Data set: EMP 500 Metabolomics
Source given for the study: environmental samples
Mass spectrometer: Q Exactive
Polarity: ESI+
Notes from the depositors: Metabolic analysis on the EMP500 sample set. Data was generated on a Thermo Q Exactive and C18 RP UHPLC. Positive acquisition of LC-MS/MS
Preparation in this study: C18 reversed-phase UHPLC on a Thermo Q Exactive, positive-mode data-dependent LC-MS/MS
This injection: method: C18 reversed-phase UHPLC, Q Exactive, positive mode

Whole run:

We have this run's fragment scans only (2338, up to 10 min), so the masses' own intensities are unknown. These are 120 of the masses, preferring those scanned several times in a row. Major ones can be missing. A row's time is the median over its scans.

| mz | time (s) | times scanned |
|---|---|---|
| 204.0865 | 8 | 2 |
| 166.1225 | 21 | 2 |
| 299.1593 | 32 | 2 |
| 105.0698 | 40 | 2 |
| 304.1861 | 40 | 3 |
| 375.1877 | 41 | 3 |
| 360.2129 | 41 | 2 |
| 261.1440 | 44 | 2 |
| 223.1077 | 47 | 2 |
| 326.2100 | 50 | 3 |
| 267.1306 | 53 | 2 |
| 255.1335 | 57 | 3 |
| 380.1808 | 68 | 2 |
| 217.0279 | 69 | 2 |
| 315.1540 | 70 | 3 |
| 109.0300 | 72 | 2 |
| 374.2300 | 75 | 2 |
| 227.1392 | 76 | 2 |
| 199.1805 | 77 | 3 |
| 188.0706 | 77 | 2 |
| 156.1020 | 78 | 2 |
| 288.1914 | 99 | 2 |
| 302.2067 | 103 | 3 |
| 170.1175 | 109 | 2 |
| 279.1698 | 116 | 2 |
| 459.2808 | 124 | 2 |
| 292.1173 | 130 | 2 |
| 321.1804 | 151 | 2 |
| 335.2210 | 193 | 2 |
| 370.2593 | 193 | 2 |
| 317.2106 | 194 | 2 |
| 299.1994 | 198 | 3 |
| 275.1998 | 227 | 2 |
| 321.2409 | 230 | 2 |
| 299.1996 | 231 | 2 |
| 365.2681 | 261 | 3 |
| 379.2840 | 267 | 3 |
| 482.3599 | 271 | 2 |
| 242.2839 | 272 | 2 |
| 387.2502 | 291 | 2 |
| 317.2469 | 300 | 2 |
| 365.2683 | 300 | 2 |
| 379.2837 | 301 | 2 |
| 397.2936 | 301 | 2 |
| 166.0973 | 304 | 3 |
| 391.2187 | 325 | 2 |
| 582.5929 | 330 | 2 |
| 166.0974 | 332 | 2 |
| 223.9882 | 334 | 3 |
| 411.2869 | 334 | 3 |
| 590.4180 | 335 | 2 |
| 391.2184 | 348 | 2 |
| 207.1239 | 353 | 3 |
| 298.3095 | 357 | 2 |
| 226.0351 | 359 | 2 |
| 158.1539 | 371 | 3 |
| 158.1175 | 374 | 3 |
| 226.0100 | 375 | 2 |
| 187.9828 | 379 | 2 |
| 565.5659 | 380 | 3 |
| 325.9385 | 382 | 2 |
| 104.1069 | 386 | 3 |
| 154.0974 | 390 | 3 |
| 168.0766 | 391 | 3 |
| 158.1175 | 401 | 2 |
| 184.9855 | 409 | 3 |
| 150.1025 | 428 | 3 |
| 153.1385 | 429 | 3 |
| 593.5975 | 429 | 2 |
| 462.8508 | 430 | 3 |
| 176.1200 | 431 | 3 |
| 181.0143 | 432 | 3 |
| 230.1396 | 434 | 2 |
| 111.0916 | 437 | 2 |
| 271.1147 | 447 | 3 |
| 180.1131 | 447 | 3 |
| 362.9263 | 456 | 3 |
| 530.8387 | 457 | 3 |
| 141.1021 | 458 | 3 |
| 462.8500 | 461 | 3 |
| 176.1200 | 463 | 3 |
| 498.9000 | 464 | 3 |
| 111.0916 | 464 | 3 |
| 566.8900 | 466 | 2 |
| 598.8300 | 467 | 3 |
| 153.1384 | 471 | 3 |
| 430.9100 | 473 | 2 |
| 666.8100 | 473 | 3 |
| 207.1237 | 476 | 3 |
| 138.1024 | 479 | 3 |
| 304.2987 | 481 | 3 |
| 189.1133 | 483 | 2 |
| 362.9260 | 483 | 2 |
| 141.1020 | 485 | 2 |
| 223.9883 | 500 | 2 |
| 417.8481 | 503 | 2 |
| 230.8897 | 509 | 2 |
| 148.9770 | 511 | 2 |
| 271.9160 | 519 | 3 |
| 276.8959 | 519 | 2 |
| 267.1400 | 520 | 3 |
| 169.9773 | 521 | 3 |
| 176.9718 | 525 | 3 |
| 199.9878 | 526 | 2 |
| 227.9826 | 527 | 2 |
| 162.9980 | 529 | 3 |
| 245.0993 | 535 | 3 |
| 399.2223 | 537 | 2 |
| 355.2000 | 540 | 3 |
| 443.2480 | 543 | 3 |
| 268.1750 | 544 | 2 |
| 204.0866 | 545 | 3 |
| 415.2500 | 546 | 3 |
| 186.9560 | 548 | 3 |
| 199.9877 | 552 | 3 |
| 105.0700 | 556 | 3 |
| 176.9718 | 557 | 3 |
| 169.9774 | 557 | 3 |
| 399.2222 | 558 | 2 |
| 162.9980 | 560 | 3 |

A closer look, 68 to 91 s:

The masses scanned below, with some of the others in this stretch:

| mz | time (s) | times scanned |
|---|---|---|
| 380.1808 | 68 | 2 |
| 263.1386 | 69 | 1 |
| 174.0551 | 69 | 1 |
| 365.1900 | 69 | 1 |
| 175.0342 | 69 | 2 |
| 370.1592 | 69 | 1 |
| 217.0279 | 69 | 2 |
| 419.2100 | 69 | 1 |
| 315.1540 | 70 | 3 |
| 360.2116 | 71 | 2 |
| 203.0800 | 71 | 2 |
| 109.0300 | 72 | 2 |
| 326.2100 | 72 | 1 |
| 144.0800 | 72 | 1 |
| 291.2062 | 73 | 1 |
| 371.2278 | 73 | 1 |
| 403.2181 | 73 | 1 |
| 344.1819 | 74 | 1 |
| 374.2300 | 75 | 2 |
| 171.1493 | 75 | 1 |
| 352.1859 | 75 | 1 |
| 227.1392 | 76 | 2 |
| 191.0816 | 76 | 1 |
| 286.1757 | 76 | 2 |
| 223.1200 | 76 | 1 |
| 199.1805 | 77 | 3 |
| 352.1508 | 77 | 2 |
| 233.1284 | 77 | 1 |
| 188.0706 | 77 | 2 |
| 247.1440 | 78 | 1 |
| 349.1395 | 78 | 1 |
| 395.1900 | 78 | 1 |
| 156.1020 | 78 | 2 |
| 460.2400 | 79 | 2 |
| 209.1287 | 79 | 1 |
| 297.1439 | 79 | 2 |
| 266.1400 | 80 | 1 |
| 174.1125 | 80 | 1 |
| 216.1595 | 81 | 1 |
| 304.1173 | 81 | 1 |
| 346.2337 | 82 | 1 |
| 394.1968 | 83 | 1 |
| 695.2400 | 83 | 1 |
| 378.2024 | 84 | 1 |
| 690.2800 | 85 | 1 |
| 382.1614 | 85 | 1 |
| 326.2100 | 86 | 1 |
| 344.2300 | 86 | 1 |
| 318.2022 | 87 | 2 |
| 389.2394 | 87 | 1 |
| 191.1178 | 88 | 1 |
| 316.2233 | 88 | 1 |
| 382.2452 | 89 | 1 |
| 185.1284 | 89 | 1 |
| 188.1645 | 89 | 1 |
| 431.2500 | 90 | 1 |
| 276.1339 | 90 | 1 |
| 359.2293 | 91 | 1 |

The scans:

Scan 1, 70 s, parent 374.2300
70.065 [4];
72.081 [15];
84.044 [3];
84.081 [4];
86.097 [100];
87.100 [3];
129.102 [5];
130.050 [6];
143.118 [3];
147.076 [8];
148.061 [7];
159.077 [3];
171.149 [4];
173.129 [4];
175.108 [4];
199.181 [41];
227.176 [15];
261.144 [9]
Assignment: [M+H]+ of C17H31N3O6; a weak lead is Ile-Ile-Glu, CCC(C)C(N)C(=O)NC(C(=O)NC(CCC(=O)O)C(=O)O)C(C)CC or something close to it.
Peak assignments:
  m/z 261.144 C11H21N2O5+ (loss of C6H11NO)
  m/z 227.176 C12H23N2O2+ (loss of C5H9NO4)
  m/z 199.181 C11H23N2O+ (loss of C6H9NO5)
  m/z 175.108 C7H15N2O3+ (loss of C10H17NO3)
  m/z 148.061 C5H10NO4+
  m/z 147.076 C5H11N2O3+
  m/z 130.050 C5H8NO3+
  m/z 129.102 C6H13N2O+
  m/z 86.097 C5H12N+
  m/z 84.081 C5H10N+
  m/z 72.081 C4H10N+
  m/z 70.065 C4H8N+
Possible structures for C17H31N3O6 [M+H]+ (probability):
  Ile-Ile-Glu, CCC(C)C(N)C(=O)NC(C(=O)NC(CCC(=O)O)C(=O)O)C(C)CC (0.16)
  Leu-Leu-Glu, CC(C)CC(N)C(=O)NC(CC(C)C)C(=O)NC(CCC(=O)O)C(=O)O (0.10)
  Ile-Leu-Glu, CCC(C)C(N)C(=O)NC(CC(C)C)C(=O)NC(CCC(=O)O)C(=O)O (0.07)
  Leu-Ile-Glu, CCC(C)C(NC(=O)C(N)CC(C)C)C(=O)NC(CCC(=O)O)C(=O)O (0.05)
  other (0.62)

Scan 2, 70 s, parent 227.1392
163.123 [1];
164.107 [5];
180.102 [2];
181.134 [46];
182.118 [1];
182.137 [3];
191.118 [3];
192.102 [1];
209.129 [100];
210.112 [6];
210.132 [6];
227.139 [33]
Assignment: Likely formula C11H18N2O3 ([M+H]+, ion C11H19N2O3+).
Peak assignments:
  m/z 227.139 precursor
  m/z 210.112 C11H16NO3+ (loss of NH3)
  m/z 209.129 C11H17N2O2+ (loss of H2O)
  m/z 181.134 C10H17N2O+ (loss of CH2O2)
  m/z 164.107 C10H14NO+ (loss of CH5NO2)

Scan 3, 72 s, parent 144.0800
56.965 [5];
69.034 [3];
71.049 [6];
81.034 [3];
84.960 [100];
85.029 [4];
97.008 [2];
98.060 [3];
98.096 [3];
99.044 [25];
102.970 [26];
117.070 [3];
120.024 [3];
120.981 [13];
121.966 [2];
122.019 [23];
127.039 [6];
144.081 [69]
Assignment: Tentative composition C10H10N+. May be an in-source fragment. Some main peaks are unassigned, so the spectrum may be mixed.

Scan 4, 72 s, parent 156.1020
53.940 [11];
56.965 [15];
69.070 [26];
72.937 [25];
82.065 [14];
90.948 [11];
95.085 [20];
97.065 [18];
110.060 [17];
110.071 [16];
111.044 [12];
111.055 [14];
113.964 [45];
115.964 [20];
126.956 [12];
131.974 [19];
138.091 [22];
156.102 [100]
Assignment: The ion is C8H14NO2+.

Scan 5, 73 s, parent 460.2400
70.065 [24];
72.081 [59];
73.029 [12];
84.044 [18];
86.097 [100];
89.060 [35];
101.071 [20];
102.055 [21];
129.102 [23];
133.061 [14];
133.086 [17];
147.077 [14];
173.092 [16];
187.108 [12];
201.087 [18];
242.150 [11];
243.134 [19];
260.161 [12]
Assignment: Likely formula C19H33N5O8 ([M+H]+, ion C19H34N5O8+). A better scan would help confirm this.
Peak assignments:
  m/z 260.161 C11H22N3O4+
  m/z 243.134 C11H19N2O4+
  m/z 242.150 C11H20N3O3+
  m/z 201.087 C8H13N2O4+
  m/z 187.108 C8H15N2O3+
  m/z 173.092 C7H13N2O3+
  m/z 147.077 C5H11N2O3+
  m/z 133.086 C6H13O3+
  m/z 133.061 C4H9N2O3+
  m/z 129.102 C6H13N2O+
  m/z 102.055 C4H8NO2+
  m/z 101.071 C4H9N2O+
  m/z 89.060 C4H9O2+
  m/z 86.097 C5H12N+
  m/z 84.044 C4H6NO+
  m/z 73.029 C3H5O2+
  m/z 72.081 C4H10N+
  m/z 70.065 C4H8N+

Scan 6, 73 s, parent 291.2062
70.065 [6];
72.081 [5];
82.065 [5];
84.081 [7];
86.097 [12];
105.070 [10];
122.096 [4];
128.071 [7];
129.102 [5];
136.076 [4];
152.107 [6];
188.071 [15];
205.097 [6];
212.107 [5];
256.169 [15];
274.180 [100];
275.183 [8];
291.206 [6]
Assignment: Tentative composition C17H27N2O2+.
Peak assignments:
  m/z 291.206 precursor
  m/z 274.180 C17H24NO2+ (loss of NH3)
  m/z 256.169 C17H22NO+ (loss of H2O + NH3)
  m/z 205.097 C11H13N2O2+ (loss of C6H14)
  m/z 152.107 C9H14NO+ (loss of C8H13NO)
  m/z 136.076 C8H10NO+ (loss of C9H17NO)
  m/z 129.102 C6H13N2O+ (loss of C11H14O)
  m/z 128.071 C6H10NO2+ (loss of C11H17N)
  m/z 122.096 C8H12N+ (loss of C9H15NO2)
  m/z 105.070 C8H9+ (loss of C9H18N2O2)
  m/z 86.097 C5H12N+
  m/z 84.081 C5H10N+
  m/z 82.065 C5H8N+
  m/z 72.081 C4H10N+
  m/z 70.065 C4H8N+

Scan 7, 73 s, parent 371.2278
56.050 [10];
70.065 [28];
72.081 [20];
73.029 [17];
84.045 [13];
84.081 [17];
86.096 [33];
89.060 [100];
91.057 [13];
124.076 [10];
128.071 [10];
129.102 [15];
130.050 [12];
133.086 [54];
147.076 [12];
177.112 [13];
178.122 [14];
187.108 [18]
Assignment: Low-mass fragments fit 147.076 C5H11N2O3+, 133.086 C6H13O3+, 130.050 C5H8NO3+, 129.102 C6H13N2O+, 128.071 C6H10NO2+, 124.076 C7H10NO+, 89.060 C4H9O2+, 86.096 C5H12N+, 84.081 C5H10N+, 84.045 C4H6NO+, 73.029 C3H5O2+, 72.081 C4H10N+, 70.065 C4H8N+, 56.050 C3H6N+. Often a marker: 133.086 (polyethylene glycol unit), 89.060 (polyethylene glycol unit), 86.096 (leucine or isoleucine immonium); isomers are possible. Tentative formulas, best first: C17H31N4O5+ 0.21.

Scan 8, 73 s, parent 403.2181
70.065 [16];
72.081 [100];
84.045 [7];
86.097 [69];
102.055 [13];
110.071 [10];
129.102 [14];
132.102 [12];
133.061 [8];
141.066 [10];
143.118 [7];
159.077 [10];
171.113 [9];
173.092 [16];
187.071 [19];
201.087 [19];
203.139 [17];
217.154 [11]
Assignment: Likely formula C17H30N4O7 ([M+H]+, ion C17H31N4O7+). Class: Polypeptides.
Peak assignments:
  m/z 217.154 C10H21N2O3+ (loss of C7H10N2O4)
  m/z 203.139 C9H19N2O3+
  m/z 201.087 C8H13N2O4+
  m/z 187.071 C7H11N2O4+
  m/z 173.092 C7H13N2O3+
  m/z 171.113 C8H15N2O2+
  m/z 159.077 C6H11N2O3+
  m/z 143.118 C7H15N2O+
  m/z 141.066 C6H9N2O2+
  m/z 133.061 C4H9N2O3+
  m/z 132.102 C6H14NO2+
  m/z 129.102 C6H13N2O+
  m/z 110.071 C5H8N3+
  m/z 102.055 C4H8NO2+
  m/z 86.097 C5H12N+
  m/z 84.045 C4H6NO+
  m/z 72.081 C4H10N+
  m/z 70.065 C4H8N+

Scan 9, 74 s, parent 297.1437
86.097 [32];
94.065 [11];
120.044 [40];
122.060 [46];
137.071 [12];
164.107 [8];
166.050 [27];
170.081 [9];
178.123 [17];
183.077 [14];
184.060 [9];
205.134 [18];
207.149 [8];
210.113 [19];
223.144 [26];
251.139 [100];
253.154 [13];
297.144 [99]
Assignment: Likely formula C14H20N2O5 ([M+H]+, ion C14H21N2O5+). Class: Carboxylic acids and derivatives.
Peak assignments:
  m/z 297.144 precursor
  m/z 253.154 C13H21N2O3+ (loss of CO2)
  m/z 251.139 C13H19N2O3+ (loss of CH2O2)
  m/z 223.144 C12H19N2O2+ (loss of C2H2O3)
  m/z 210.113 C11H16NO3+ (loss of C3H5NO2)
  m/z 207.149 C12H19N2O+ (loss of C2H2O4)
  m/z 205.134 C12H17N2O+ (loss of C2H4O4)
  m/z 184.060 C8H10NO4+ (loss of C6H11NO)
  m/z 183.077 C8H11N2O3+ (loss of C6H10O2)
  m/z 178.123 C11H16NO+ (loss of C3H5NO4)
  m/z 170.081 C8H12NO3+ (loss of C6H9NO2)
  m/z 166.050 C8H8NO3+ (loss of C6H13NO2)
  m/z 164.107 C10H14NO+ (loss of C4H7NO4)
  m/z 137.071 C7H9N2O+ (loss of C7H12O4)
  m/z 122.060 C7H8NO+ (loss of C7H13NO4)
  m/z 120.044 C7H6NO+ (loss of C7H15NO4)
  m/z 94.065 C6H8N+
  m/z 86.097 C5H12N+

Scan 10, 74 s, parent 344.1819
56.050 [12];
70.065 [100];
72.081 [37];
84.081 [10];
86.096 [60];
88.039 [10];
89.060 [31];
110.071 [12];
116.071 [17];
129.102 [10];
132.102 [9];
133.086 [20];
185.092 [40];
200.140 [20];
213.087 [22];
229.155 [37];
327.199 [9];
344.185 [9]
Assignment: [M+H]+ of C15H25N3O6; a weak lead is Asp-Pro-Ile, CCC(C)C(NC(=O)C1CCCN1C(=O)C(N)CC(=O)O)C(=O)O or something close to it.
Peak assignments:
  m/z 344.185 precursor
  m/z 229.155 C11H21N2O3+ (loss of C4H5NO3)
  m/z 213.087 C9H13N2O4+ (loss of C6H13NO2)
  m/z 200.140 C9H18N3O2+ (loss of C6H8O4)
  m/z 185.092 C8H13N2O3+ (loss of C7H13NO3)
  m/z 133.086 C6H13O3+
  m/z 132.102 C6H14NO2+
  m/z 129.102 C6H13N2O+
  m/z 116.071 C5H10NO2+
  m/z 110.071 C5H8N3+
  m/z 89.060 C4H9O2+
  m/z 88.039 C3H6NO2+
  m/z 86.096 C5H12N+
  m/z 84.081 C5H10N+
  m/z 72.081 C4H10N+
  m/z 70.065 C4H8N+
  m/z 56.050 C3H6N+
Possible structures for C15H25N3O6 [M+H]+ (probability):
  Asp-Pro-Ile, CCC(C)C(NC(=O)C1CCCN1C(=O)C(N)CC(=O)O)C(=O)O (0.24)
  Asp-Pro-Leu, CC(C)CC(NC(=O)C1CCCN1C(=O)C(N)CC(=O)O)C(=O)O (0.16)
  other (0.60)

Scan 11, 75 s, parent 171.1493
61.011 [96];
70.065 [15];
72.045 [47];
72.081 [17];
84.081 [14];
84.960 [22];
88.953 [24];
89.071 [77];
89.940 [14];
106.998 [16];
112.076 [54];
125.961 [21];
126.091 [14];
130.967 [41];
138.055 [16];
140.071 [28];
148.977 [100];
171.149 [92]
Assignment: The ion is C9H19N2O+. A better scan would help confirm this. Some main peaks are unassigned, so the spectrum may be mixed.

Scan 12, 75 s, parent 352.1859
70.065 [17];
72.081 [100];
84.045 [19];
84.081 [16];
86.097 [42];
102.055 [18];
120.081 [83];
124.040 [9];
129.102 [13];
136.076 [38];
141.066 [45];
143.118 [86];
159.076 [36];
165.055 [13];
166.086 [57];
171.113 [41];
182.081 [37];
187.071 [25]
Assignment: [M+H]+ of C17H25N3O5; a weak lead is Ala-Val-Tyr, CC(N)C(=O)NC(C(=O)NC(Cc1ccc(O)cc1)C(=O)O)C(C)C or something close to it.
Peak assignments:
  m/z 187.071 C7H11N2O4+ (loss of C10H15NO)
  m/z 182.081 C9H12NO3+ (loss of C8H14N2O2)
  m/z 171.113 C8H15N2O2+ (loss of C9H11NO3)
  m/z 166.086 C9H12NO2+ (loss of C8H14N2O3)
  m/z 165.055 C9H9O3+ (loss of C8H17N3O2)
  m/z 159.076 C6H11N2O3+ (loss of C11H15NO2)
  m/z 143.118 C7H15N2O+
  m/z 141.066 C6H9N2O2+
  m/z 136.076 C8H10NO+
  m/z 129.102 C6H13N2O+
  m/z 124.040 C6H6NO2+
  m/z 120.081 C8H10N+
  m/z 102.055 C4H8NO2+
  m/z 86.097 C5H12N+
  m/z 84.081 C5H10N+
  m/z 84.045 C4H6NO+
  m/z 72.081 C4H10N+
  m/z 70.065 C4H8N+

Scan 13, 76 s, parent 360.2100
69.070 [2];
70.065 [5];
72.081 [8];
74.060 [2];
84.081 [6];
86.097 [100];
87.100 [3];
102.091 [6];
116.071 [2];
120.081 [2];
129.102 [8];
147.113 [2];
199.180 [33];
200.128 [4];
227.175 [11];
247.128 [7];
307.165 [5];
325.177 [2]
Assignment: Low-mass fragments fit 129.102 C6H13N2O+, 102.091 C5H12NO+, 86.097 C5H12N+, 84.081 C5H10N+, 72.081 C4H10N+. Often a marker: 86.097 (leucine or isoleucine immonium); isomers are possible.

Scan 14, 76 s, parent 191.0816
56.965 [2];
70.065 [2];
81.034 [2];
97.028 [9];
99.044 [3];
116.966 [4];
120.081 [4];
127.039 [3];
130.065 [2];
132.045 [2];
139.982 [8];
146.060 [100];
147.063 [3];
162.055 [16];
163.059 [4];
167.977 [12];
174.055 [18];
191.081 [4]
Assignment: The ion is C10H11N2O2+.
Peak assignments:
  m/z 191.081 precursor
  m/z 174.055 C10H8NO2+ (loss of NH3)
  m/z 162.055 C9H8NO2+ (loss of CH3N)
  m/z 146.060 C9H8NO+ (loss of CH3NO)
  m/z 97.028 C5H5O2+ (loss of C5H6N2)
Possible structures for C10H10N2O2 [M+H]+ (probability):
  2-(2-hydroxy-3H-indol-3-yl)acetamide, NC(=O)CC1C(O)=Nc2ccccc21 (0.18)
  2-hydroxy-3,4-dihydroquinoline-4-carboxamide, NC(=O)C1CC(O)=Nc2ccccc21 (0.05)
  other (0.77)

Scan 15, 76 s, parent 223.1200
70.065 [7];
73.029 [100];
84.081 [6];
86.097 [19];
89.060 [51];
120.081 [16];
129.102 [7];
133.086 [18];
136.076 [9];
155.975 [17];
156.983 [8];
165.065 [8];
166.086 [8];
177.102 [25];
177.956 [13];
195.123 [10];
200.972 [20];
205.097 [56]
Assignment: Low-mass fragments fit 136.076 C8H10NO+, 120.081 C8H10N+, 89.060 C4H9O2+, 86.097 C5H12N+, 84.081 C5H10N+, 73.029 C3H5O2+, 70.065 C4H8N+. Often a marker: 120.081 (phenylalanine immonium), 89.060 (polyethylene glycol unit), 86.097 (leucine or isoleucine immonium); isomers are possible.

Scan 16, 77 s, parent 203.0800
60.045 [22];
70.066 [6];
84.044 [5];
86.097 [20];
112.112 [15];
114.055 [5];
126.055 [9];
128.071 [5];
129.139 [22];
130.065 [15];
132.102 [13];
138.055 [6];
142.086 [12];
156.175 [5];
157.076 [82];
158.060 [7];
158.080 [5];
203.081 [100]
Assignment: Likely formula C11H10N2O2 ([M+H]+, ion C11H11N2O2+).
Peak assignments:
  m/z 203.081 precursor
  m/z 158.060 C10H8NO+ (loss of CH3NO)
  m/z 157.076 C10H9N2+ (loss of CH2O2)
  m/z 138.055 C7H8NO2+ (loss of C4H3N)
  m/z 130.065 C9H8N+ (loss of C2H3NO2)
  m/z 126.055 C6H8NO2+ (loss of C5H3N)
  m/z 114.055 C5H8NO2+ (loss of C6H3N)
  m/z 84.044 C4H6NO+ (loss of C7H5NO)
  m/z 60.045 C2H6NO+ (loss of C9H5NO)

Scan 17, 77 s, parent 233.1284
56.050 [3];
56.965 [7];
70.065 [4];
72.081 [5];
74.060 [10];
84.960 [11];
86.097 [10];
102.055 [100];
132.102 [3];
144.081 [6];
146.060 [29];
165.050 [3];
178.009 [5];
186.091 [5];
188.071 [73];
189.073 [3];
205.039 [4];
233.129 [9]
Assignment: [M+H]+ of C13H16N2O2, probably 2-(dimethylamino)-3-(1H-indol-3-yl)propanoic acid, CN(C)C(Cc1c[nH]c2ccccc12)C(=O)O. Class: Indoles and derivatives.
Peak assignments:
  m/z 233.129 precursor
  m/z 188.071 C11H10NO2+ (loss of C2H7N)
  m/z 186.091 C12H12NO+ (loss of CH5NO)
  m/z 146.060 C9H8NO+ (loss of C4H9NO)
  m/z 144.081 C10H10N+ (loss of C3H7NO2)
  m/z 102.055 C4H8NO2+ (piece *C(C(=O)O)N(C)C)
  m/z 86.097 C5H12N+ (loss of C8H5NO2)
  m/z 74.060 C3H8NO+ (loss of C10H9NO)
  m/z 72.081 C4H10N+ (loss of C9H7NO2)
Possible structures for C13H16N2O2 [M+H]+ (probability):
  2-(dimethylamino)-3-(1H-indol-3-yl)propanoic acid, CN(C)C(Cc1c[nH]c2ccccc12)C(=O)O (0.76)
  other (0.24)

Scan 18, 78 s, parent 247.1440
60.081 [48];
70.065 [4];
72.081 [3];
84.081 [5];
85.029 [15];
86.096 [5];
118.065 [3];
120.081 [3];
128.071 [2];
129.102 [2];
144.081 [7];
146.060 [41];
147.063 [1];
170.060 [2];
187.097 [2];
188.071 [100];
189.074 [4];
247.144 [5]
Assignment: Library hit: Hypaphorine; C14H18N2O2; [M+H]+; C[N+](C)(C)C(Cc1c[nH]c2ccccc12)C(=O)[O-]. Belongs to Organic acids and derivatives > Carboxylic acids and derivatives.
Peak assignments:
  m/z 247.144 precursor
  m/z 188.071 C11H10NO2+ (loss of C3H9N)
  m/z 170.060 C11H8NO+
  m/z 146.060 C9H8NO+ (loss of C5H11NO)
  m/z 144.081 C10H10N+ (loss of C4H9NO2)
  m/z 118.065 C8H8N+ (piece *c1c[nH]c2ccccc12)
  m/z 60.081 C3H10N+ protonated trimethylamine

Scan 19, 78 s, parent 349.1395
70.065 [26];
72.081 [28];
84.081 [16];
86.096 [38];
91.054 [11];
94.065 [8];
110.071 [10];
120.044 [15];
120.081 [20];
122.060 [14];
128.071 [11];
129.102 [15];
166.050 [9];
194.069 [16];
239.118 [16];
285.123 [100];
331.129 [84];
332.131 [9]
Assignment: Likely formula C17H20N2O6 ([M+H]+, ion C17H21N2O6+).
Peak assignments:
  m/z 331.129 C17H19N2O5+ (loss of H2O)
  m/z 285.123 C16H17N2O3+ (loss of CH2O2 + H2O)
  m/z 239.118 C15H15N2O+ (loss of C2H6O5)
  m/z 194.069 C9H10N2O3+•
  m/z 166.050 C8H8NO3+ (loss of C9H13NO3)
  m/z 129.102 C6H13N2O+
  m/z 128.071 C6H10NO2+
  m/z 122.060 C7H8NO+
  m/z 120.081 C8H10N+
  m/z 120.044 C7H6NO+
  m/z 94.065 C6H8N+
  m/z 91.054 C7H7+
  m/z 86.096 C5H12N+
  m/z 84.081 C5H10N+
  m/z 72.081 C4H10N+
  m/z 70.065 C4H8N+

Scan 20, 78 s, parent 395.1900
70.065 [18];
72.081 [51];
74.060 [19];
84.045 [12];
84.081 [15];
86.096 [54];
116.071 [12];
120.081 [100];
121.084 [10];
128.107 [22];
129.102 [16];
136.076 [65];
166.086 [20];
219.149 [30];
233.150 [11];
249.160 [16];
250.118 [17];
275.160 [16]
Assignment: [M+H]+ of C18H26N4O6; a weak lead is Gln-Thr-Phe, CC(O)C(NC(=O)C(N)CCC(N)=O)C(=O)NC(Cc1ccccc1)C(=O)O or something close to it. A better scan would help confirm this.
Peak assignments:
  m/z 275.160 C12H23N2O5+ (loss of C6H4N2O)
  m/z 250.118 C12H16N3O3+ (loss of C6H11NO3)
  m/z 249.160 C14H21N2O2+ (loss of C4H6N2O4)
  m/z 233.150 C10H21N2O4+ (loss of C8H6N2O2)
  m/z 219.149 C13H19N2O+ (loss of C5H8N2O5)
  m/z 166.086 C9H12NO2+
  m/z 136.076 C8H10NO+
  m/z 129.102 C6H13N2O+
  m/z 128.107 C7H14NO+
  m/z 120.081 C8H10N+
  m/z 116.071 C5H10NO2+
  m/z 86.096 C5H12N+
  m/z 84.081 C5H10N+
  m/z 84.045 C4H6NO+
  m/z 74.060 C3H8NO+
  m/z 72.081 C4H10N+
  m/z 70.065 C4H8N+

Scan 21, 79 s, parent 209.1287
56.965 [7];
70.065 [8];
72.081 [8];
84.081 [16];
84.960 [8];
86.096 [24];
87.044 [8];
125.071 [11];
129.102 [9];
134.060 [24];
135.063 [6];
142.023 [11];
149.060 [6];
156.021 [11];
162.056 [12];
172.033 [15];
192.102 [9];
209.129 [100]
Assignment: The ion is C11H17N2O2+.
Peak assignments:
  m/z 209.129 precursor
  m/z 192.102 C11H14NO2+ (loss of NH3)
  m/z 149.060 C9H9O2+ (loss of C2H8N2)
  m/z 134.060 C8H8NO+ (loss of C3H9NO)
  m/z 129.102 C6H13N2O+ (loss of C5H4O)
  m/z 125.071 C6H9N2O+ (loss of C5H8O)
  m/z 87.044 C4H7O2+ (loss of C7H10N2)
  m/z 86.096 C5H12N+ (loss of C6H5NO2)
  m/z 84.081 C5H10N+ (loss of C6H7NO2)
  m/z 72.081 C4H10N+ (loss of C7H7NO2)
  m/z 70.065 C4H8N+ (loss of C7H9NO2)

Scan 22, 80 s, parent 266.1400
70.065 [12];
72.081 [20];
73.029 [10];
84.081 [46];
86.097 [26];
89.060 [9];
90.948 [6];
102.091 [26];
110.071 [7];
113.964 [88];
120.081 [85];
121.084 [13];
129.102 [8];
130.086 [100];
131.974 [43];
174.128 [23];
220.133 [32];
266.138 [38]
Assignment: The ion is C14H20NO4+. Class: Carboxylic acids and derivatives.
Peak assignments:
  m/z 266.138 precursor
  m/z 220.133 C13H18NO2+ (loss of CH2O2)
  m/z 174.128 C12H16N+ (loss of C2H4O4)
  m/z 130.086 C6H12NO2+ (loss of C8H8O2)
  m/z 120.081 C8H10N+ (loss of C6H10O4)
  m/z 102.091 C5H12NO+ (loss of C9H8O3)
  m/z 86.097 C5H12N+ (loss of C9H8O4)
  m/z 84.081 C5H10N+ (loss of C9H10O4)
  m/z 73.029 C3H5O2+ (loss of C11H15NO2)
  m/z 72.081 C4H10N+ (loss of C10H10O4)
  m/z 70.065 C4H8N+ (loss of C10H12O4)

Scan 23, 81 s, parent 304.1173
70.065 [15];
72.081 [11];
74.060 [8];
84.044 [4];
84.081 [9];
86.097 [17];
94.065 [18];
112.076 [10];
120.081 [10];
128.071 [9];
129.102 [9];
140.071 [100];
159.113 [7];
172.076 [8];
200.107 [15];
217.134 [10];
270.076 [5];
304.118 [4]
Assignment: Tentative composition C16H18NO5+.
Peak assignments:
  m/z 304.118 precursor
  m/z 270.076 C15H12NO4+
  m/z 200.107 C13H14NO+ (loss of C3H4O4)
  m/z 172.076 C11H10NO+ (loss of C5H8O4)
  m/z 140.071 C7H10NO2+ (loss of C9H8O3)
  m/z 128.071 C6H10NO2+ (loss of C10H8O3)
  m/z 120.081 C8H10N+ (loss of C8H8O5)
  m/z 112.076 C6H10NO+ (loss of C10H8O4)
  m/z 94.065 C6H8N+
  m/z 86.097 C5H12N+
  m/z 84.081 C5H10N+
  m/z 84.044 C4H6NO+
  m/z 74.060 C3H8NO+
  m/z 72.081 C4H10N+
  m/z 70.065 C4H8N+

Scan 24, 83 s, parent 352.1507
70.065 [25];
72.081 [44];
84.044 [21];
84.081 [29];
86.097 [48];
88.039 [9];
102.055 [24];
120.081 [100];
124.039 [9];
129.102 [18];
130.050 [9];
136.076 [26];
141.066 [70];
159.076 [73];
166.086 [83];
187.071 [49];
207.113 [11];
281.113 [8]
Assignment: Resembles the [M+H]+ spectrum of Glu-Val-Phe (CC(C)C(NC(=O)C(N)CCC(=O)O)C(=O)NC(Cc1ccccc1)C(=O)O, m/z 394.1973); the precursor differs by -C3H6. Formula C16H21N3O6, [M+H]+. Treat the relationship as a lead only.
Peak assignments:
  m/z 187.071 C7H11N2O4+ (loss of C9H11NO2)
  m/z 166.086 C9H12NO2+ (loss of C7H10N2O4)
  m/z 159.076 C6H11N2O3+ (loss of C10H11NO3)
  m/z 141.066 C6H9N2O2+
  m/z 136.076 C8H10NO+
  m/z 130.050 C5H8NO3+
  m/z 129.102 C6H13N2O+
  m/z 124.039 C6H6NO2+
  m/z 120.081 C8H10N+
  m/z 102.055 C4H8NO2+
  m/z 86.097 C5H12N+
  m/z 84.081 C5H10N+
  m/z 84.044 C4H6NO+
  m/z 72.081 C4H10N+
  m/z 70.065 C4H8N+

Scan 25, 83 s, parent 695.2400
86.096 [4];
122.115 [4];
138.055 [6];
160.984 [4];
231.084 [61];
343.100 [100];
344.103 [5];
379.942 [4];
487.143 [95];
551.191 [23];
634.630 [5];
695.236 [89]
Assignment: Tentative composition C27H44NaO19+. Another ion of the same compound would help confirm this.
Peak assignments:
  m/z 695.236 precursor
  m/z 487.143 C19H28NaO13+
  m/z 343.100 C13H20NaO9+
  m/z 231.084 C8H16NaO6+

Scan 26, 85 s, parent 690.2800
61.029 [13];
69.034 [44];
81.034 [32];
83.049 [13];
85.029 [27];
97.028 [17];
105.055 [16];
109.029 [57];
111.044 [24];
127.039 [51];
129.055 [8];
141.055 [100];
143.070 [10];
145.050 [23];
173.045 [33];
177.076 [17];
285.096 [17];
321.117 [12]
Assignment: Likely formula C27H44O19 ([M+NH4]+, ion C27H48NO19+). Class: Organooxygen compounds.
Peak assignments:
  m/z 321.117 C13H21O9+
  m/z 285.096 C13H17O7+
  m/z 177.076 C7H13O5+
  m/z 173.045 C7H9O5+
  m/z 145.050 C6H9O4+
  m/z 143.070 C7H11O3+
  m/z 141.055 C7H9O3+
  m/z 129.055 C6H9O3+
  m/z 127.039 C6H7O3+
  m/z 111.044 C6H7O2+
  m/z 109.029 C6H5O2+
  m/z 105.055 C4H9O3+
  m/z 97.028 C5H5O2+
  m/z 85.029 C4H5O2+
  m/z 83.049 C5H7O+
  m/z 81.034 C5H5O+
  m/z 69.034 C4H5O+
  m/z 61.029 C2H5O2+
Possible structures (probability):
  COCC1OC(OC2C3COC2C(O)C(OC)O3)C(O)C(OC2OC3COC(C2O)C3OC2OC(CO)C(O)C(OC)C2O)C1O as [M+NH4]+ (0.14)
  C=CCOC1OC(CO)C(O)C(OC2OC(CO)C(O)C(OC3OC(CO)C(O)C(O)C3OC3OC(C)C(O)C(O)C3O)C2N)C1O as [M+H]+ (0.11)
  COC1OC(CO)C(OC2OC(C)C(O)C(O)C2O)C(OC2OC(CO)C(O)C(O)C2OC2OC(C)C(O)C(O)C2O)C1NC(C)=O as [M+H]+ (0.08)
  C#CCOC1OC(CO)C(OC2OC(CO)C(OC3OC(C)C(O)C(O)C3O)C(O)C2O)C(O)C1OC1OC(C)C(O)C(O)C1O as [M+NH4]+ (0.07)
  COC1OC(CO)C(OC2OC(CO)C(O)C(O)C2OC2OC(C)C(O)C(O)C2O)C(OC2OC(C)C(O)C(O)C2O)C1NC(C)=O as [M+H]+ (0.05)
  other (0.55)

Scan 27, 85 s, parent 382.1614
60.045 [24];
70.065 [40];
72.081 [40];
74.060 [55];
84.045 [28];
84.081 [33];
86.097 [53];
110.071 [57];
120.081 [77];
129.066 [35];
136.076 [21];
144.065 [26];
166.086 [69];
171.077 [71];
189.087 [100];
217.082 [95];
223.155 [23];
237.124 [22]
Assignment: Likely formula C17H23N3O7 ([M+H]+, ion C17H24N3O7+).
Peak assignments:
  m/z 237.124 C12H17N2O3+ (loss of C5H7NO4)
  m/z 217.082 C8H13N2O5+ (loss of C9H11NO2)
  m/z 189.087 C7H13N2O4+ (loss of C10H11NO3)
  m/z 171.077 C7H11N2O3+
  m/z 166.086 C9H12NO2+
  m/z 144.065 C6H10NO3+
  m/z 136.076 C8H10NO+
  m/z 129.066 C5H9N2O2+
  m/z 120.081 C8H10N+
  m/z 110.071 C5H8N3+
  m/z 86.097 C5H12N+
  m/z 84.081 C5H10N+
  m/z 84.045 C4H6NO+
  m/z 74.060 C3H8NO+
  m/z 72.081 C4H10N+
  m/z 70.065 C4H8N+
  m/z 60.045 C2H6NO+
Possible structures for C17H23N3O7 [M+H]+ (probability):
  Asp-Thr-Phe, CC(O)C(NC(=O)C(N)CC(=O)O)C(=O)NC(Cc1ccccc1)C(=O)O (0.09)
  Ser-Glu-Phe, NC(CO)C(=O)NC(CCC(=O)O)C(=O)NC(Cc1ccccc1)C(=O)O (0.07)
  Glu-Ser-Phe, NC(CCC(=O)O)C(=O)NC(CO)C(=O)NC(Cc1ccccc1)C(=O)O (0.04)
  other (0.80)

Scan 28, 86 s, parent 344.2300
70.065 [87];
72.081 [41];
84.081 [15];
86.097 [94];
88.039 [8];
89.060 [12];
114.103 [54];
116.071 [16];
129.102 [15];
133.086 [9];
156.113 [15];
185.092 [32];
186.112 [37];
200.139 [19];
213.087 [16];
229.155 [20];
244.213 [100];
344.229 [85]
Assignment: Likely formula C15H29N5O4 ([M+H]+, ion C15H30N5O4+). Class: Carboxylic acids and derivatives.
Peak assignments:
  m/z 344.229 precursor
  m/z 244.213 C11H26N5O+ (loss of C4H4O3)
  m/z 229.155 C11H21N2O3+ (loss of C4H9N3O)
  m/z 213.087 C9H13N2O4+ (loss of C6H17N3)
  m/z 200.139 C9H18N3O2+ (loss of C6H12N2O2)
  m/z 186.112 C9H16NO3+ (loss of C6H14N4O)
  m/z 185.092 C8H13N2O3+ (loss of C7H17N3O)
  m/z 156.113 C7H14N3O+ (loss of C8H16N2O3)
  m/z 129.102 C6H13N2O+
  m/z 116.071 C5H10NO2+
  m/z 114.103 C5H12N3+
  m/z 88.039 C3H6NO2+
  m/z 86.097 C5H12N+
  m/z 84.081 C5H10N+
  m/z 72.081 C4H10N+
  m/z 70.065 C4H8N+

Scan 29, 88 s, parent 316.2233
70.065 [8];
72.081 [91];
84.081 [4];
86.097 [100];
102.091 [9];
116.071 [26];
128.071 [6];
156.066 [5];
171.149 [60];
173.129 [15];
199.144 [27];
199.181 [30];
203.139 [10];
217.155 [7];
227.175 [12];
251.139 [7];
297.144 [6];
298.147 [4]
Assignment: Likely formula C15H29N3O4 ([M+H]+, ion C15H30N3O4+).
Peak assignments:
  m/z 227.175 C12H23N2O2+ (loss of C3H7NO2)
  m/z 217.155 C10H21N2O3+ (loss of C5H9NO)
  m/z 203.139 C9H19N2O3+ (loss of C6H11NO)
  m/z 199.181 C11H23N2O+ (loss of C4H7NO3)
  m/z 199.144 C10H19N2O2+ (loss of C5H11NO2)
  m/z 173.129 C8H17N2O2+ (loss of C7H13NO2)
  m/z 171.149 C9H19N2O+ (loss of C6H11NO3)
  m/z 156.066 C7H10NO3+ (loss of C8H20N2O)
  m/z 128.071 C6H10NO2+ (loss of C9H20N2O2)
  m/z 116.071 C5H10NO2+
  m/z 102.091 C5H12NO+
  m/z 86.097 C5H12N+
  m/z 84.081 C5H10N+
  m/z 72.081 C4H10N+
  m/z 70.065 C4H8N+

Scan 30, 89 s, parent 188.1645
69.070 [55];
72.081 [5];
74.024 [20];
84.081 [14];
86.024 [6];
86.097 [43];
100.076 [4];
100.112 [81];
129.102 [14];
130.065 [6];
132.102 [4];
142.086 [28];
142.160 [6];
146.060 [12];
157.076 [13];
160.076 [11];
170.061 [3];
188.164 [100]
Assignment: Likely formula C10H21NO2 ([M+H]+, ion C10H22NO2+). Class: Carboxylic acids and derivatives.
Peak assignments:
  m/z 188.164 precursor
  m/z 142.160 C9H20N+ (loss of CH2O2)
  m/z 132.102 C6H14NO2+ (loss of C4H8)
  m/z 100.112 C6H14N+ (loss of C4H8O2)
  m/z 100.076 C5H10NO+ (loss of C5H12O)
  m/z 86.097 C5H12N+ (loss of C5H10O2)
  m/z 84.081 C5H10N+ (loss of C5H12O2)
  m/z 74.024 C2H4NO2+ (loss of C8H18)
  m/z 72.081 C4H10N+ (loss of C6H12O2)
  m/z 69.070 C5H9+ (loss of C5H13NO2)

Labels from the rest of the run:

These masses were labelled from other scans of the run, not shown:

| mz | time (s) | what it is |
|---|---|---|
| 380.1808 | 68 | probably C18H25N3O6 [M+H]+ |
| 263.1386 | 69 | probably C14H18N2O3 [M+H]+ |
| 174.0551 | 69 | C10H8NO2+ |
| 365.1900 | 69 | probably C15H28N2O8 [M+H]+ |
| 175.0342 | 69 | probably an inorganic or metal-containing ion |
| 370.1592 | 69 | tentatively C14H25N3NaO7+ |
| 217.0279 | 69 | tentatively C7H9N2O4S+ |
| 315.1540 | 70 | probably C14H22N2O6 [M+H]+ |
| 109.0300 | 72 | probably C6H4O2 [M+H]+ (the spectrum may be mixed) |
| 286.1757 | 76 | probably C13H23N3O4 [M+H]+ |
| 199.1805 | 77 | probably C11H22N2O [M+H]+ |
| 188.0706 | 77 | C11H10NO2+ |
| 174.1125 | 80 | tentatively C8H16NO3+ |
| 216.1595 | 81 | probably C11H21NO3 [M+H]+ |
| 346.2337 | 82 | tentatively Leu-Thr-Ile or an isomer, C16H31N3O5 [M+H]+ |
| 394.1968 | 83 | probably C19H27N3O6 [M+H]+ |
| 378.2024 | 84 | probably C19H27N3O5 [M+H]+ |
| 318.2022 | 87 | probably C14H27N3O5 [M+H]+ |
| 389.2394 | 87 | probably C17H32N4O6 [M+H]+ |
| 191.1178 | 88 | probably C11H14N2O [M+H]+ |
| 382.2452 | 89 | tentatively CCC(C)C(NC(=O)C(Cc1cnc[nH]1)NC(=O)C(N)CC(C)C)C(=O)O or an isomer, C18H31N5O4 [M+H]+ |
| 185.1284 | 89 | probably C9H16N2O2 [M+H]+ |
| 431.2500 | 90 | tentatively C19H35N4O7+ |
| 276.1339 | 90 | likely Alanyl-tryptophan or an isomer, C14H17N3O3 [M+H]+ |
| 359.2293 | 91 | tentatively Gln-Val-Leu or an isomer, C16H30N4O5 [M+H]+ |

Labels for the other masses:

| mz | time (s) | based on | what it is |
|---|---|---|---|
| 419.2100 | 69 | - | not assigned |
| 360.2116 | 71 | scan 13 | not assigned |
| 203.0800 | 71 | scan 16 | probably C11H10N2O2 [M+H]+ |
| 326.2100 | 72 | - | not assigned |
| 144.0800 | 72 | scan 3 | tentatively C10H10N+ (the spectrum may be mixed) |
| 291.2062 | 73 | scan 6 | tentatively C17H27N2O2+ |
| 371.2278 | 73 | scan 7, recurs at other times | not assigned (perhaps background, or a peak's tail) |
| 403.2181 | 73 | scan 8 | probably C17H30N4O7 [M+H]+ |
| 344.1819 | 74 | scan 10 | tentatively Asp-Pro-Ile or an isomer, C15H25N3O6 [M+H]+ |
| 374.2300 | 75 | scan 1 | tentatively Ile-Ile-Glu or an isomer, C17H31N3O6 [M+H]+ |
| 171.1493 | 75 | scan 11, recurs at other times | probably C9H19N2O+ (the spectrum may be mixed) (perhaps background, or a peak's tail) |
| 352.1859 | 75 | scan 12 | tentatively Ala-Val-Tyr or an isomer, C17H25N3O5 [M+H]+ |
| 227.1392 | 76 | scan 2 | probably C11H18N2O3 [M+H]+ |
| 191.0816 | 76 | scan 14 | C10H11N2O2+ |
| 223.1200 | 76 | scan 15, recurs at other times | not assigned (perhaps background, or a peak's tail) |
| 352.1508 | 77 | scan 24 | probably C16H21N3O6 [M+H]+ |
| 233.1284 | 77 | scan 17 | likely 2-(dimethylamino)-3-(1H-indol-3-yl)propanoic acid, C13H16N2O2 [M+H]+ |
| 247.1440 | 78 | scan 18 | putatively Hypaphorine, C14H18N2O2 [M+H]+ |
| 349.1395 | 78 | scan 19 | probably C17H20N2O6 [M+H]+ |
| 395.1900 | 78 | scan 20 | tentatively Gln-Thr-Phe or an isomer, C18H26N4O6 [M+H]+ |
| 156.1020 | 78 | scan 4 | probably C8H14NO2+ |
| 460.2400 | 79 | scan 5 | probably C19H33N5O8 [M+H]+ |
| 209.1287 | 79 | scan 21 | C11H17N2O2+ |
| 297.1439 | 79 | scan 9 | probably C14H20N2O5 [M+H]+ |
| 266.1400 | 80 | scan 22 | C14H20NO4+ |
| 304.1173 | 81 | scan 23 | tentatively C16H18NO5+ |
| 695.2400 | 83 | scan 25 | tentatively C27H44NaO19+ |
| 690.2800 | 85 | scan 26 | probably C27H44O19 [M+NH4]+ |
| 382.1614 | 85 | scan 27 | probably C17H23N3O7 [M+H]+ |
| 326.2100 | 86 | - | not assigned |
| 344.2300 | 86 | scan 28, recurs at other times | probably C15H29N5O4 [M+H]+ (perhaps background, or a peak's tail) |
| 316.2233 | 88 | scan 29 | probably C15H29N3O4 [M+H]+ |
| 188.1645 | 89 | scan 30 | probably C10H21NO2 [M+H]+ |